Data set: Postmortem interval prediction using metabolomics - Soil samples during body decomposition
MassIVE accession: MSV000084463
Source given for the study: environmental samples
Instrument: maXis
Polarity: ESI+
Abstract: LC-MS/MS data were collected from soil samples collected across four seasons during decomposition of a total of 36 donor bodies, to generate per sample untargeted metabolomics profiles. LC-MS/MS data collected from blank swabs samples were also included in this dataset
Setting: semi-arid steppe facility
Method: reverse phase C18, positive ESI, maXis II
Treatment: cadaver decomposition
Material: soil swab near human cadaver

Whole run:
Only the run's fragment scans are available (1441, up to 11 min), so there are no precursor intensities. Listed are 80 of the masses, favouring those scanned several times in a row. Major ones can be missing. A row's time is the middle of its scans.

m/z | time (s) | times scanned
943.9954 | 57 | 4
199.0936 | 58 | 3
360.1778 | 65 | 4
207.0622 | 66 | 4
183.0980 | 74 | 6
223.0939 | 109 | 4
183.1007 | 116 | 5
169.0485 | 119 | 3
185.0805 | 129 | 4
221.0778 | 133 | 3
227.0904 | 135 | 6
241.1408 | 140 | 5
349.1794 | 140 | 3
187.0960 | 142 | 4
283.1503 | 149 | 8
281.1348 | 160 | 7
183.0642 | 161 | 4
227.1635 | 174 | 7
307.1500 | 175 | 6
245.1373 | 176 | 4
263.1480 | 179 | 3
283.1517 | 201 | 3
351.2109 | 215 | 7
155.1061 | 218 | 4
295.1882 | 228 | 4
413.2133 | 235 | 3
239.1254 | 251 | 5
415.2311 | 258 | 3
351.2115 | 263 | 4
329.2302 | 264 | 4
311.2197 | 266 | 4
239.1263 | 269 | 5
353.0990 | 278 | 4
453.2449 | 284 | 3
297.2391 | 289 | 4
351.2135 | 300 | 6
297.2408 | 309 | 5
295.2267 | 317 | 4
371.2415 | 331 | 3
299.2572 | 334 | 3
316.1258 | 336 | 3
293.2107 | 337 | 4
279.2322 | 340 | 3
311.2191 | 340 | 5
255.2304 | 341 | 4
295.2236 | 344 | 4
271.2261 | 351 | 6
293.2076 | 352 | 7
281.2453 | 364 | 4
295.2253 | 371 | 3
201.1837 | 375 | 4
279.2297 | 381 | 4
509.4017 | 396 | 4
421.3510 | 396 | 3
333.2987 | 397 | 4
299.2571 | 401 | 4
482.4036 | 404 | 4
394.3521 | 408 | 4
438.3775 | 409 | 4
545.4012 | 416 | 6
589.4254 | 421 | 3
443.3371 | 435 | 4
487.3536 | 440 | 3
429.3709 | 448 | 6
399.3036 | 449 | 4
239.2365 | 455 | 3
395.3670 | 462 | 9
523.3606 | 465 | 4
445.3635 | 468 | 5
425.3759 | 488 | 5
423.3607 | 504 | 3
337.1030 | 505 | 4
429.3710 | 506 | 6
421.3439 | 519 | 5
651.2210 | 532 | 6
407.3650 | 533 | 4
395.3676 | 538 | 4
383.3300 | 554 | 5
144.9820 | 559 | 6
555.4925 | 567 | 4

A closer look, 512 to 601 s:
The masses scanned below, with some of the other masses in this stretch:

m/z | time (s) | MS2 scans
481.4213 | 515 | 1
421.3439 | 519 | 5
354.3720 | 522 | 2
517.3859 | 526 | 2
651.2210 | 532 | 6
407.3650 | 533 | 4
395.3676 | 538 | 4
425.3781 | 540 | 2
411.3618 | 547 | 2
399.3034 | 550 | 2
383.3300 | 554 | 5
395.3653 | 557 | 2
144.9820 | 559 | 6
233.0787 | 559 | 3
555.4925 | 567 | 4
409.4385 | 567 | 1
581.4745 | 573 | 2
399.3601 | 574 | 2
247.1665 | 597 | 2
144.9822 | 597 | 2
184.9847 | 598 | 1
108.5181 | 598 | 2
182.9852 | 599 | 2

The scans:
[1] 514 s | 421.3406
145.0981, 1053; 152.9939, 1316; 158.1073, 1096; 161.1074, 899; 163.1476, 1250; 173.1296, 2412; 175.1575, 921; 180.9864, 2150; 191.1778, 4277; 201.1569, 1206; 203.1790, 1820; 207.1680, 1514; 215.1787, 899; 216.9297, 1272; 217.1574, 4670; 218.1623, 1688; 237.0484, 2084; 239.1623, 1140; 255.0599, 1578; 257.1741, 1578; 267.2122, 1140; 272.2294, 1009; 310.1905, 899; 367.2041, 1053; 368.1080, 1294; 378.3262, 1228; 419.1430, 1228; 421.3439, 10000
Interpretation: Candidate ion formulas, none certain: C25H45N2O3+ 0.24.

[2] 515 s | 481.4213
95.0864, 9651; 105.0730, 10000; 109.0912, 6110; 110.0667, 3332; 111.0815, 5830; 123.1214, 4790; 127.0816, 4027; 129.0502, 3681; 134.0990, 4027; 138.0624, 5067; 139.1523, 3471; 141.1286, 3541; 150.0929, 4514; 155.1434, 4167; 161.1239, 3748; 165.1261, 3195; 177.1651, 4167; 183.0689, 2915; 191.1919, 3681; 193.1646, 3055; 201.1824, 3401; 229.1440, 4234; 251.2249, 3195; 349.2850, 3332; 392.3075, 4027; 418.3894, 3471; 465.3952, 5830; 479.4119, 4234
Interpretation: Fragments with one fitting formula: 95.0864 C7H11+.

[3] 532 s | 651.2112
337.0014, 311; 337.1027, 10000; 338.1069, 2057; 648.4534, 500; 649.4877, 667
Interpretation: Ion formula probably C36H36NaO10+. This scan alone may not settle the call. Confidence 0.88.

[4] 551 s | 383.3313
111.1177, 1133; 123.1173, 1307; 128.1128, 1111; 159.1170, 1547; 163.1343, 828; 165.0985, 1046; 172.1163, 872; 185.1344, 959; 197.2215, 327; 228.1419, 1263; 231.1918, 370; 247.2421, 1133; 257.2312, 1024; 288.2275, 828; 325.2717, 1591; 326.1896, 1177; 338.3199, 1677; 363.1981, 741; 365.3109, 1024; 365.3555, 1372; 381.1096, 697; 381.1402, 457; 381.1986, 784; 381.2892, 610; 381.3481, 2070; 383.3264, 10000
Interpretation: Fragments with one fitting formula: 123.1173 C9H15+, 111.1177 C8H15+.

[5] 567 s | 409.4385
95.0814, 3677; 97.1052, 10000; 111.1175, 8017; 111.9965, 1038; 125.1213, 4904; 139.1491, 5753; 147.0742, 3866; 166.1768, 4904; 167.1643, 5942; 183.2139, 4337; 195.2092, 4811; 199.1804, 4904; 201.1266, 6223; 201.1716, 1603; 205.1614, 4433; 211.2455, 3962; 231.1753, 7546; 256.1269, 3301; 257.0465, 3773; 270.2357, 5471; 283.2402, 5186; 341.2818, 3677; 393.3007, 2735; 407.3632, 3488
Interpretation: Ion formula probably C28H57O+. Some main peaks are unassigned, so the spectrum may be mixed.

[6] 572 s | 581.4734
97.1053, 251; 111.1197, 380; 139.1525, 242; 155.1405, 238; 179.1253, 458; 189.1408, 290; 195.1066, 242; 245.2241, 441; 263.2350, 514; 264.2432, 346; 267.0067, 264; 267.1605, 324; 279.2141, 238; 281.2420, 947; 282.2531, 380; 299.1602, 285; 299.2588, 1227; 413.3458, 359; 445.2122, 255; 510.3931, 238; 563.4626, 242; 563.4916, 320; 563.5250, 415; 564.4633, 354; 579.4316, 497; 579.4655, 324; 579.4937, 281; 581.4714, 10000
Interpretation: Neutral losses: H2O to 563.4626.

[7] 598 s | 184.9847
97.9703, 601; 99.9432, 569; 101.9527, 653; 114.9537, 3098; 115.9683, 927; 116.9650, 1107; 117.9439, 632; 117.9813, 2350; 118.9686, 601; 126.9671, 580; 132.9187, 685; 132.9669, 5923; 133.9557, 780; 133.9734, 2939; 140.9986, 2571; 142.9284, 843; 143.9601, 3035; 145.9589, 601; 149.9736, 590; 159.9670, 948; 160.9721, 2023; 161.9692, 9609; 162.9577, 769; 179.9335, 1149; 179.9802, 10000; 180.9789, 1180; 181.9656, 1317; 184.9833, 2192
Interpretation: Likely inorganic or metal-containing ion. Confidence 0.80.

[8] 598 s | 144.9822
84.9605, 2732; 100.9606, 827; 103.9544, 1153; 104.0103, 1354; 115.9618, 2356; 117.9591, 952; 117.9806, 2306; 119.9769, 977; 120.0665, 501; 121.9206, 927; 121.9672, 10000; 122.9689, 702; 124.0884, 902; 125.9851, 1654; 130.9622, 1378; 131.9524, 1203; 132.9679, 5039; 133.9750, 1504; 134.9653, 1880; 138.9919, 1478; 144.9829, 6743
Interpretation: Ion formula probably C5H2N2NaS+. This scan alone may not settle the call. Some main peaks are unassigned, so the spectrum may be mixed.

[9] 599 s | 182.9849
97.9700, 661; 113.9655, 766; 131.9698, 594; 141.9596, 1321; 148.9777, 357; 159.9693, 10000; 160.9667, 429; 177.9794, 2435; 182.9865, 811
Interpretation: Likely inorganic or metal-containing ion. Confidence 0.80.

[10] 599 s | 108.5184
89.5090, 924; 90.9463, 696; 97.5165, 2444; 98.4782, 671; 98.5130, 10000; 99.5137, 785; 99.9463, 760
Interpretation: Likely inorganic or metal-containing ion. Confidence 0.80.

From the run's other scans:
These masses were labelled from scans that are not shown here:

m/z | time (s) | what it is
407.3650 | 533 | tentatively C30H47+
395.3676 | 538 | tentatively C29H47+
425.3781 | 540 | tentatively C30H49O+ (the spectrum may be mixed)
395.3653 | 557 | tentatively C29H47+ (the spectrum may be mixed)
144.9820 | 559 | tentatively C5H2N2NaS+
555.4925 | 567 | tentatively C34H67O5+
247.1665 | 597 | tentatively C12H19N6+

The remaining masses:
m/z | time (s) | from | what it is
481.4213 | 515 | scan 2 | unlabelled
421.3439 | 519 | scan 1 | unlabelled
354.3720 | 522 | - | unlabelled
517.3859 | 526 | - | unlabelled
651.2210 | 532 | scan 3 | tentatively C36H36NaO10+
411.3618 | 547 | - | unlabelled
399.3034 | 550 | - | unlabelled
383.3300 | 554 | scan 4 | unlabelled
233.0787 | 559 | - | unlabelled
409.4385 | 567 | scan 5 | tentatively C28H57O+ (the spectrum may be mixed)
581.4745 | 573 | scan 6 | unlabelled
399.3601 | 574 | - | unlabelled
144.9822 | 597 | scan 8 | tentatively C5H2N2NaS+ (the spectrum may be mixed)
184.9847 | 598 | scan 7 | probably an inorganic or metal-containing ion
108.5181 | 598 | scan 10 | probably an inorganic or metal-containing ion
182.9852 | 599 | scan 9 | probably an inorganic or metal-containing ion